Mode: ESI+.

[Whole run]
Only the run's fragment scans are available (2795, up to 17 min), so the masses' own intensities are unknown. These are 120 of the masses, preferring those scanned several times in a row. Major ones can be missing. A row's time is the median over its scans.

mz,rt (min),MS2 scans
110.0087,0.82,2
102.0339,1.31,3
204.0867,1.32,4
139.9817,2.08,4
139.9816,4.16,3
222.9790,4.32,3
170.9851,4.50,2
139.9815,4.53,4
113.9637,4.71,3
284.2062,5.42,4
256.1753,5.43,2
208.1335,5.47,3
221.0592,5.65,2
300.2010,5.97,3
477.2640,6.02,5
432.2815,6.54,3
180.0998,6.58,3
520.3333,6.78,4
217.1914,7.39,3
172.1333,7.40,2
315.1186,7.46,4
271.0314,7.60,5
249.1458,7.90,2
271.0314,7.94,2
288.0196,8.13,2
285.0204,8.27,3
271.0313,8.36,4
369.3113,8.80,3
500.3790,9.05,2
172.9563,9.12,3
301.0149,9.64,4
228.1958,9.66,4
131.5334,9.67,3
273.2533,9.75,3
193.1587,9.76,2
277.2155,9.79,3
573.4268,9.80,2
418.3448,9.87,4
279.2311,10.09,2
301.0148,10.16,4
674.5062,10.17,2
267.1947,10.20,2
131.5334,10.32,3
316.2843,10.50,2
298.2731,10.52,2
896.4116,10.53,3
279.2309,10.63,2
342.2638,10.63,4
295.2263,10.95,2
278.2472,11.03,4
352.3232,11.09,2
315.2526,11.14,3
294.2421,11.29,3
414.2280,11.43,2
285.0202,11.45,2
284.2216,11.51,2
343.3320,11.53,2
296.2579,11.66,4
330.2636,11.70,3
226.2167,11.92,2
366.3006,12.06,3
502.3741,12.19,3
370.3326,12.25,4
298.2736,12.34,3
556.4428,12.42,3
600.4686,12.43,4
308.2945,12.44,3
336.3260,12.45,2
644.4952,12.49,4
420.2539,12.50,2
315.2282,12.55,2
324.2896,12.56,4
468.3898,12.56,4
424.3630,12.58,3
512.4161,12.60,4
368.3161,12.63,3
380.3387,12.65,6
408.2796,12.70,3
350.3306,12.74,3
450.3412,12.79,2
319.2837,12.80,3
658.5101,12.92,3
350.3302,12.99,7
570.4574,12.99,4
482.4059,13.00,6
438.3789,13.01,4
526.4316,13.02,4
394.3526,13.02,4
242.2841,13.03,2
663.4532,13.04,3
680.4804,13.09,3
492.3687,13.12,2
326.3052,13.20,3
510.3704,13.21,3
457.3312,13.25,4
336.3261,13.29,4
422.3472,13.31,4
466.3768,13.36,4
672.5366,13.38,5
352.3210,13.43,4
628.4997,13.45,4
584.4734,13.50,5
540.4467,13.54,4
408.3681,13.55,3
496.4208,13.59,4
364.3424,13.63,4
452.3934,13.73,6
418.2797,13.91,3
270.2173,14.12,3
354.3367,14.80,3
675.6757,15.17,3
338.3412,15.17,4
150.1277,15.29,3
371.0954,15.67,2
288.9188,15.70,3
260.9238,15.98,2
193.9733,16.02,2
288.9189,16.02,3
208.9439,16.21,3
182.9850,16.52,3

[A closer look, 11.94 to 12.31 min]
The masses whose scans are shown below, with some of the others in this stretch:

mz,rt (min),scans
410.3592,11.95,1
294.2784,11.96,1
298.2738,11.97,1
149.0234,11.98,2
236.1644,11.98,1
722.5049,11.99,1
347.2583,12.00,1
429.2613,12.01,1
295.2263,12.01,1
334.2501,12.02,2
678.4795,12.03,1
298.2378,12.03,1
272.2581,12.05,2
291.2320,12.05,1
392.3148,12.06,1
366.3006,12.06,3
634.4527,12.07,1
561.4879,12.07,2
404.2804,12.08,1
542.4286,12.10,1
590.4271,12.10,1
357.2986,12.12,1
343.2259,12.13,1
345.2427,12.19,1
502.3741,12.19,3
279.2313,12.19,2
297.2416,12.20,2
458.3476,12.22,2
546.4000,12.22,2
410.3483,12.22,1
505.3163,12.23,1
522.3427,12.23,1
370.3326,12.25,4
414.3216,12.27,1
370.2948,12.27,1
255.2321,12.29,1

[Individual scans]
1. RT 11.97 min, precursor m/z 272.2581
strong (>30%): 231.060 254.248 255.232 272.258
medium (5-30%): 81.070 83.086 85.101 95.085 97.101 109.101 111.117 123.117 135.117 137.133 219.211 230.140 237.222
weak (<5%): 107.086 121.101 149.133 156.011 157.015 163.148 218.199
Tentatively Myristoyl Ethanolamide, CCCCCCCCCCCCCC(=O)NCCO or a related isomer (C16H33NO2, [M+H]+).
Fragment ions:
81.070 C6H9+
83.086 C6H11+
85.101 C6H13+
95.085 C7H11+
97.101 C7H13+
107.086 C8H11+
109.101 C8H13+
111.117 C8H15+
121.101 C9H13+
123.117 C9H15+
135.117 C10H15+
137.133 C10H17+
149.133 C11H17+
219.211 C16H27+ (2 H2O + NH3 lost)
237.222 C16H29O+ (H2O + NH3 lost)
254.248 C16H32NO+ (H2O lost)
255.232 C16H31O2+ (NH3 lost)
272.258 precursor

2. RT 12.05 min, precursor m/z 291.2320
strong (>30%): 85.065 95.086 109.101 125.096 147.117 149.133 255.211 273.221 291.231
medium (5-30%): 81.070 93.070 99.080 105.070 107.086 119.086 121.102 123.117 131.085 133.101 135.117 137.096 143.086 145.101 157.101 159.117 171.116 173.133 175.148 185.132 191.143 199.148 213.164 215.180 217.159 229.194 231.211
Ion formula C19H31O2+; adduct and structure open. May be an in-source fragment.
Fragment ions:
81.070 C6H9+
85.065 C5H9O+
93.070 C7H9+
95.086 C7H11+
99.080 C6H11O+
105.070 C8H9+
107.086 C8H11+
109.101 C8H13+
119.086 C9H11+
121.102 C9H13+
123.117 C9H15+
125.096 C8H13O+
131.085 C10H11+
133.101 C10H13+
135.117 C10H15+
137.096 C9H13O+
143.086 C11H11+
145.101 C11H13+
147.117 C11H15+
149.133 C11H17+
157.101 C12H13+
159.117 C12H15+
173.133 C13H17+
175.148 C13H19+
191.143 C13H19O+
213.164 C16H21+
215.180 C16H23+ (C3H8O2 lost)
217.159 C15H21O+ (C4H10O lost)
229.194 C17H25+ (C2H6O2 lost)
231.211 C17H27+ (C2H4O2 lost)
255.211 C19H27+ (2 H2O lost)
273.221 C19H29O+ (H2O lost)
291.231 precursor

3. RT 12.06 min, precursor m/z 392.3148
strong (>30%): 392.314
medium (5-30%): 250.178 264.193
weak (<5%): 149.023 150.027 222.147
Tentative composition C22H43NNaO3+.
Fragment ions:
222.147 C11H21NNaO2+
250.178 C13H25NNaO2+
264.193 C14H27NNaO2+
392.314 precursor

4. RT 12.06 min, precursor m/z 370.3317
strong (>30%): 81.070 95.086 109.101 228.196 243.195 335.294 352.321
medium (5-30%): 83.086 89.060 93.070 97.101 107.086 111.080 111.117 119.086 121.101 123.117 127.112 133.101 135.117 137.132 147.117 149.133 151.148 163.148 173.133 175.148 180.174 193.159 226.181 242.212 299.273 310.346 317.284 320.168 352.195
C22H44NO3+; most likely C22H43NO3 as [M+H]+. No structure assigned.
Fragment ions:
81.070 C6H9+
83.086 C6H11+
93.070 C7H9+
95.086 C7H11+
97.101 C7H13+
107.086 C8H11+
109.101 C8H13+
111.080 C7H11O+
111.117 C8H15+
119.086 C9H11+
121.101 C9H13+
123.117 C9H15+
127.112 C8H15O+
133.101 C10H13+
135.117 C10H15+
137.132 C10H17+
147.117 C11H15+
149.133 C11H17+
151.148 C11H19+
163.148 C12H19+
173.133 C13H17+
175.148 C13H19+
180.174 C12H22N+
193.159 C13H21O+
226.181 C13H24NO2+
228.196 C13H26NO2+
242.212 C14H28NO2+
243.195 C14H27O3+
299.273 C22H35+
317.284 C22H37O+ (2 H2O + NH3 lost)
335.294 C22H39O2+ (H2O + NH3 lost)
352.321 C22H42NO2+ (H2O lost)

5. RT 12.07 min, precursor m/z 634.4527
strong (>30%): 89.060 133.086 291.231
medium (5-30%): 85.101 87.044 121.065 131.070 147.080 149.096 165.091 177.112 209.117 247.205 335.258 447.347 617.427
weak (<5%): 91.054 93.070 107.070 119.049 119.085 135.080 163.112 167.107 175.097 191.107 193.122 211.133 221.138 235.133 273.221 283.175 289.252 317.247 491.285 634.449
Neutral formula C33H60O10 ([M+NH4]+); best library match Nonoxynol-9, SMILES CCCCCCCCCc1ccc(OCCOCCOCCOCCOCCOCCOCCOCCOCCO)cc1.
Fragment ions:
85.101 C6H13+
87.044 C4H7O2+
89.060 C4H9O2+
91.054 C7H7+ benzyl/tropylium
93.070 C7H9+
107.070 C4H11O3+
119.049 C8H7O+
119.085 C9H11+
121.065 C8H9O+
131.070 C6H11O3+
133.086 C6H13O3+
135.080 C9H11O+
147.080 C10H11O+
149.096 C10H13O+
163.112 C11H15O+
165.091 C10H13O2+
175.097 C8H15O4+
177.112 C8H17O4+
191.107 C12H15O2+
193.122 C12H17O2+
209.117 C12H17O3+
211.133 C12H19O3+
221.138 C10H21O5+
247.205 C17H27O+
273.221 C19H29O+
291.231 C19H31O2+
335.258 C21H35O3+
491.285 C24H43O10+
617.427 C33H61O10+ (NH3 lost)
634.449 precursor

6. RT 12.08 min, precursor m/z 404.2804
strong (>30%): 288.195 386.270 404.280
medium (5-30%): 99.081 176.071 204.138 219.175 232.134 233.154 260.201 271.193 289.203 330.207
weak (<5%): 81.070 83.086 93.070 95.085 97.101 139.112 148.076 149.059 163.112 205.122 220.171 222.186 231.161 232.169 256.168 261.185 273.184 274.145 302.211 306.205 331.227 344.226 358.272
C24H38NO4+; most likely C24H37NO4 as [M+H]+. No structure assigned.
Fragment ions:
81.070 C6H9+
95.085 C7H11+
99.081 C6H11O+
139.112 C9H15O+
148.076 C9H10NO+
176.071 C10H10NO2+
204.138 C13H18NO+
205.122 C13H17O2+
219.175 C15H23O+
232.134 C14H18NO2+
232.169 C15H22NO+
233.154 C15H21O2+
256.168 C17H22NO+
260.201 C17H26NO+
271.193 C18H25NO+•
273.184 C18H25O2+
288.195 C18H26NO2+
289.203 C18H27NO2+•
306.205 C18H28NO3+ (C6H10O lost)
330.207 C20H28NO3+ (C4H10O lost)
386.270 C24H36NO3+ (H2O lost)
404.280 precursor

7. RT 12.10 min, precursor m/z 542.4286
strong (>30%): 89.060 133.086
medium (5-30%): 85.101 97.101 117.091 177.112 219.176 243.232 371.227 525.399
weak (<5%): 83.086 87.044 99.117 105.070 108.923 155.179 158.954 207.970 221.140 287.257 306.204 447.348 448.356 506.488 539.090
Tentatively CCCCCCCCCCCOCCOCCOCCOCCOCCOCCOCCOCCO or a related isomer (C27H56O9, [M+NH4]+).
Fragment ions:
85.101 C6H13+
87.044 C4H7O2+
89.060 C4H9O2+
97.101 C7H13+
117.091 C6H13O2+
133.086 C6H13O3+
177.112 C8H17O4+
219.176 C15H23O+
243.232 C15H31O2+
371.227 C16H35O9+
525.399 C27H57O9+ (NH3 lost)

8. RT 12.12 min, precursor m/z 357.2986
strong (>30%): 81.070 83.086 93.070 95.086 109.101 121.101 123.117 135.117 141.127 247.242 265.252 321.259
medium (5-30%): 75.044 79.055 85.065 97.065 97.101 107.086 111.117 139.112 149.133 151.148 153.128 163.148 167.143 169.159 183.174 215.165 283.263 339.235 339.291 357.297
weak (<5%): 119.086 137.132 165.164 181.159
Level 3: C21H40O4 | [M+H]+ | MG 18:1 or isomer. Double-bond position and branching are not determined.
Fragment ions:
81.070 C6H9+
83.086 C6H11+
93.070 C7H9+
95.086 C7H11+
97.065 C6H9O+
97.101 C7H13+
107.086 C8H11+
109.101 C8H13+
111.117 C8H15+
121.101 C9H13+
123.117 C9H15+
135.117 C10H15+
137.132 C10H17+
139.112 C9H15O+
149.133 C11H17+
151.148 C11H19+
153.128 C10H17O+
163.148 C12H19+
165.164 C12H21+
247.242 C18H31+
265.252 C18H33O+ (C3H8O3 lost)
339.291 C21H39O3+ (H2O lost)
357.297 precursor

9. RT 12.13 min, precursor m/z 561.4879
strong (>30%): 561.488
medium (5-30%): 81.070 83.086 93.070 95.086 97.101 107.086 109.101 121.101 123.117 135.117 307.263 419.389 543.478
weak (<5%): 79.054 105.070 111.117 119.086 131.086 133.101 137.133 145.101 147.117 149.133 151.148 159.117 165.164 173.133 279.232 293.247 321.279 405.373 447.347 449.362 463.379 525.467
Ion formula C36H65O4+; adduct and structure open.
Fragment ions:
79.054 C6H7+
81.070 C6H9+
83.086 C6H11+
93.070 C7H9+
95.086 C7H11+
97.101 C7H13+
105.070 C8H9+
107.086 C8H11+
109.101 C8H13+
111.117 C8H15+
119.086 C9H11+
121.101 C9H13+
123.117 C9H15+
131.086 C10H11+
133.101 C10H13+
135.117 C10H15+
137.133 C10H17+
145.101 C11H13+
147.117 C11H15+
149.133 C11H17+
151.148 C11H19+
159.117 C12H15+
165.164 C12H21+
173.133 C13H17+
279.232 C18H31O2+
293.247 C19H33O2+
307.263 C20H35O2+
321.279 C21H37O2+
405.373 C27H49O2+
419.389 C28H51O2+
447.347 C28H47O4+
449.362 C28H49O4+
463.379 C29H51O4+ (C7H14 lost)
525.467 C36H61O2+ (2 H2O lost)
543.478 C36H63O3+ (H2O lost)
561.488 precursor

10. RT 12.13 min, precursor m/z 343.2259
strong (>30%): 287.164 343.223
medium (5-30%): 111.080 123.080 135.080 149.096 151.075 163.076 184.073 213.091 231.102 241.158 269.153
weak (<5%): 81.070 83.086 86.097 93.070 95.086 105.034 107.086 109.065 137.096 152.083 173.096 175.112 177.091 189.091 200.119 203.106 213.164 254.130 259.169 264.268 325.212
Ion formula C22H31O3+; adduct and structure open.
Fragment ions:
109.065 C7H9O+
111.080 C7H11O+
123.080 C8H11O+
135.080 C9H11O+
149.096 C10H13O+
151.075 C9H11O2+
163.076 C10H11O2+
213.091 C14H13O2+
231.102 C14H15O3+
241.158 C17H21O+
269.153 C18H21O2+ (C4H10O lost)
287.164 C18H23O3+ (C4H8 lost)
343.223 precursor

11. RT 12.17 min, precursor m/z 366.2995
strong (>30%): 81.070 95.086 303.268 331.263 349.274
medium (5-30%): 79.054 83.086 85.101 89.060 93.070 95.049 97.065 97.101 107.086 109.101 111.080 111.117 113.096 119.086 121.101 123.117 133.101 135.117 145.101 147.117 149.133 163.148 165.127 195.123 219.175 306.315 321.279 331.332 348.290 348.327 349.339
Ion formula C22H40NO3+; adduct and structure open.
Fragment ions:
79.054 C6H7+
81.070 C6H9+
83.086 C6H11+
85.101 C6H13+
93.070 C7H9+
95.049 C6H7O+
95.086 C7H11+
97.065 C6H9O+
97.101 C7H13+
107.086 C8H11+
109.101 C8H13+
111.080 C7H11O+
111.117 C8H15+
113.096 C7H13O+
119.086 C9H11+
121.101 C9H13+
123.117 C9H15+
133.101 C10H13+
135.117 C10H15+
145.101 C11H13+
147.117 C11H15+
149.133 C11H17+
163.148 C12H19+
165.127 C11H17O+
219.175 C15H23O+
303.268 C21H35O+ (CH5NO2 lost)
321.279 C21H37O2+ (CH3NO lost)
331.263 C22H35O2+ (H2O + NH3 lost)
348.290 C22H38NO2+ (H2O lost)
349.274 C22H37O3+ (NH3 lost)

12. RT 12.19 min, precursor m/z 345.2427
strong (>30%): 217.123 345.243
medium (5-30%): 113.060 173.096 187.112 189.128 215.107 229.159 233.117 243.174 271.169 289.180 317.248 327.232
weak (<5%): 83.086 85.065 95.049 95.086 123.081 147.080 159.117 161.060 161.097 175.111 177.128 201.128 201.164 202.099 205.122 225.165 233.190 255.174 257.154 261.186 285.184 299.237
Ion formula C22H33O3+; adduct and structure open.
Fragment ions:
85.065 C5H9O+
95.049 C6H7O+
95.086 C7H11+
113.060 C6H9O2+
123.081 C8H11O+
147.080 C10H11O+
161.060 C10H9O2+
173.096 C12H13O+
175.111 C12H15O+
177.128 C12H17O+
187.112 C13H15O+
189.128 C13H17O+
201.128 C14H17O+
201.164 C15H21+
215.107 C14H15O2+
217.123 C14H17O2+
225.165 C17H21+
229.159 C16H21O+
233.117 C14H17O3+
233.190 C16H25O+
243.174 C17H23O+
255.174 C18H23O+ (C4H10O2 lost)
257.154 C17H21O2+ (C5H12O lost)
271.169 C18H23O2+ (C4H10O lost)
285.184 C19H25O2+ (C3H8O lost)
289.180 C18H25O3+ (C4H8 lost)
299.237 C21H31O+ (CH2O2 lost)
317.248 C21H33O2+ (CO lost)
327.232 C22H31O2+ (H2O lost)
345.243 precursor

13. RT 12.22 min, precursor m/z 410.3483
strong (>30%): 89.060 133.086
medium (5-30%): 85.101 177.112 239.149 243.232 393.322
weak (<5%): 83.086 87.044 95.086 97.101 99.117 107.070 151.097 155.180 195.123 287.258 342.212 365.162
Tentatively 2-[2-[2-[2-(2-undecoxyethoxy)ethoxy]ethoxy]ethoxy]ethanol, CCCCCCCCCCCOCCOCCOCCOCCOCCO or a related isomer (C21H44O6, [M+NH4]+).
Fragment ions:
85.101 C6H13+
239.149 C10H23O6+
393.322 C21H45O6+ (NH3 lost)

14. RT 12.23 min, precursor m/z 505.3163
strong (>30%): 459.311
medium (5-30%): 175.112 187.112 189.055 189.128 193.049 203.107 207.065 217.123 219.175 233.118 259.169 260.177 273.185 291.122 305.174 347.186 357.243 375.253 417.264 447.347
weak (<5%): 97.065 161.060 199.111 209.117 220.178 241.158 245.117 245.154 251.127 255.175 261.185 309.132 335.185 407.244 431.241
Tentative composition C29H45O7+.
Fragment ions:
175.112 C12H15O+
187.112 C13H15O+
189.055 C11H9O3+
189.128 C13H17O+
193.049 C10H9O4+
199.111 C14H15O+
203.107 C13H15O2+
207.065 C11H11O4+
217.123 C14H17O2+
219.175 C15H23O+
233.118 C14H17O3+
255.175 C18H23O+
259.169 C17H23O2+
260.177 C17H24O2+•
261.185 C17H25O2+
273.185 C18H25O2+
291.122 C16H19O5+
305.174 C18H25O4+
347.186 C20H27O5+
357.243 C23H33O3+
375.253 C23H35O4+
417.264 C25H37O5+ (C4H8O2 lost)
459.311 C28H43O5+ (CH2O2 lost)

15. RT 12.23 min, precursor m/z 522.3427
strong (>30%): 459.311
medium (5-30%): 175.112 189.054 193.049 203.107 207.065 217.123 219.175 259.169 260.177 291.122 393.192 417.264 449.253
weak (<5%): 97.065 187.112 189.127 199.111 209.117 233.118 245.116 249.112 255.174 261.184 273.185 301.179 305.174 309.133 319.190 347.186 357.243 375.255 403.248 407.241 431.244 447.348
C29H48NO7+; most likely C29H44O7 as [M+NH4]+. No structure assigned.
Fragment ions:
175.112 C12H15O+
189.054 C11H9O3+
193.049 C10H9O4+
203.107 C13H15O2+
207.065 C11H11O4+
217.123 C14H17O2+
219.175 C15H23O+
233.118 C14H17O3+
259.169 C17H23O2+
260.177 C17H24O2+•
291.122 C16H19O5+
305.174 C18H25O4+
347.186 C20H27O5+
375.255 C23H35O4+
393.192 C21H29O7+
417.264 C25H37O5+
447.348 C28H47O4+ (CHNO3 lost)
449.253 C25H37O7+ (C4H11N lost)
459.311 C28H43O5+ (CH5NO2 lost)

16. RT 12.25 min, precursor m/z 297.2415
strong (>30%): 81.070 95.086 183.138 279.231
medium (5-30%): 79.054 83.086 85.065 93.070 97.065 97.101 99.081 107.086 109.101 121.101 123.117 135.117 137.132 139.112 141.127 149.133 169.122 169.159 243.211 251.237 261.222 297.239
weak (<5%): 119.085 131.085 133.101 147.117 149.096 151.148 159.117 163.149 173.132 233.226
Ion formula C18H33O3+; adduct and structure open.
Fragment ions:
79.054 C6H7+
81.070 C6H9+
83.086 C6H11+
85.065 C5H9O+
93.070 C7H9+
95.086 C7H11+
97.065 C6H9O+
97.101 C7H13+
99.081 C6H11O+
107.086 C8H11+
109.101 C8H13+
119.085 C9H11+
121.101 C9H13+
123.117 C9H15+
131.085 C10H11+
133.101 C10H13+
135.117 C10H15+
137.132 C10H17+
139.112 C9H15O+
141.127 C9H17O+
147.117 C11H15+
149.133 C11H17+
163.149 C12H19+
169.122 C10H17O2+
169.159 C11H21O+
183.138 C11H19O2+
233.226 C17H29+ (CH2O2 + H2O lost)
243.211 C18H27+ (3 H2O lost)
251.237 C17H31O+ (CH2O2 lost)
261.222 C18H29O+ (2 H2O lost)
279.231 C18H31O2+ (H2O lost)
297.239 precursor

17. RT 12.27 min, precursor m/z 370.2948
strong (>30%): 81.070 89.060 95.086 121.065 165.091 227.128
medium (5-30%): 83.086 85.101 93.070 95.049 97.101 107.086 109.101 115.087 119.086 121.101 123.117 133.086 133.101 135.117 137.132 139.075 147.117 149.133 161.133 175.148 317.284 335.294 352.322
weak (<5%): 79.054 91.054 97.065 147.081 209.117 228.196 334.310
C21H40NO4+; most likely C21H36O4 as [M+NH4]+. No structure assigned.
Fragment ions:
79.054 C6H7+
81.070 C6H9+
83.086 C6H11+
85.101 C6H13+
91.054 C7H7+
93.070 C7H9+
95.049 C6H7O+
95.086 C7H11+
97.101 C7H13+
107.086 C8H11+
109.101 C8H13+
119.086 C9H11+
121.065 C8H9O+
121.101 C9H13+
123.117 C9H15+
133.101 C10H13+
135.117 C10H15+
137.132 C10H17+
139.075 C8H11O2+
147.081 C10H11O+
147.117 C11H15+
149.133 C11H17+
161.133 C12H17+
165.091 C10H13O2+
175.148 C13H19+
227.128 C12H19O4+
228.196 C13H26NO2+

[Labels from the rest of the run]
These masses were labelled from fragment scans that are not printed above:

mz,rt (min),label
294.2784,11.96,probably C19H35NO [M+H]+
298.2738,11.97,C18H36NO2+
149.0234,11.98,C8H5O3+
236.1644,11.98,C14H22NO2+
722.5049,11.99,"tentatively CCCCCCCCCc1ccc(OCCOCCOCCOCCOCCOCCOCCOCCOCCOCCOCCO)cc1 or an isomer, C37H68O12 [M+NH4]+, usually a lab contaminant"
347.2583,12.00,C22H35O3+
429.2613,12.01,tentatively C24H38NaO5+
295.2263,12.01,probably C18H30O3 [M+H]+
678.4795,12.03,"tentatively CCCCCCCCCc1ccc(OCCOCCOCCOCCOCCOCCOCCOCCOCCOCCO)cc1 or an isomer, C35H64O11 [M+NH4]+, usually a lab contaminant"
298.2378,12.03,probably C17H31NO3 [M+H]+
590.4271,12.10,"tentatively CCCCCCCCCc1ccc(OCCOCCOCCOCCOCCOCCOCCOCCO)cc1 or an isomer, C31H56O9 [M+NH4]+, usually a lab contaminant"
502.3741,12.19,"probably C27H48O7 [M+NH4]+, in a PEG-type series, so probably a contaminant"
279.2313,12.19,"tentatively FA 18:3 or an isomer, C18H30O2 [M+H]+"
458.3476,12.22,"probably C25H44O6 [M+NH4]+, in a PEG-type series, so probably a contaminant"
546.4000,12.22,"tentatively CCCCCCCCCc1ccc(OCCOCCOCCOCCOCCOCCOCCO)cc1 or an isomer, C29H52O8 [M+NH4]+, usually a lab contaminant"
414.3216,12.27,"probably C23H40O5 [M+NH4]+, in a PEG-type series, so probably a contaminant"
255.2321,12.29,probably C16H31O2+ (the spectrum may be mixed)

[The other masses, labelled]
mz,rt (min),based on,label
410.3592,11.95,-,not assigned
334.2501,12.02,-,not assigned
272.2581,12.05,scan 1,"tentatively Myristoyl Ethanolamide or an isomer, C16H33NO2 [M+H]+"
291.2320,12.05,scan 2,C19H31O2+
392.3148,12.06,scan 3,tentatively C22H43NNaO3+
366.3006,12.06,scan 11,C22H40NO3+
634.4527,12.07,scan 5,"putatively Nonoxynol-9, C33H60O10 [M+NH4]+, usually a lab contaminant"
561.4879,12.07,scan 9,C36H65O4+
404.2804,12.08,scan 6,probably C24H37NO4 [M+H]+
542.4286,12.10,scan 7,"tentatively CCCCCCCCCCCOCCOCCOCCOCCOCCOCCOCCOCCO or an isomer, C27H56O9 [M+NH4]+, usually a lab contaminant"
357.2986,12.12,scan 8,"tentatively MG 18:1 or an isomer, C21H40O4 [M+H]+"
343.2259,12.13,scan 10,C22H31O3+
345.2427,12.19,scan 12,C22H33O3+
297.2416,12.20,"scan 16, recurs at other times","C18H33O3+ (perhaps background, or a peak's tail)"
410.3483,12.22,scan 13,"tentatively 2-[2-[2-[2-(2-undecoxyethoxy)ethoxy]ethoxy]ethoxy]ethanol or an isomer, C21H44O6 [M+NH4]+, usually a lab contaminant"
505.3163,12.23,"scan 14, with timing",probably [M+H]+ of the molecule that gives 522.3427 (C29H44O7)
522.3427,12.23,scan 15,probably C29H44O7 [M+NH4]+
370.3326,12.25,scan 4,probably C22H43NO3 [M+H]+
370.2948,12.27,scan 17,"probably C21H36O4 [M+NH4]+, in a PEG-type series, so probably a contaminant"

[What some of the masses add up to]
- At 12.23 min, 2 masses probably come from one molecule, C29H44O7: 522.3427 [M+NH4]+ and 505.3163 [M+H]+.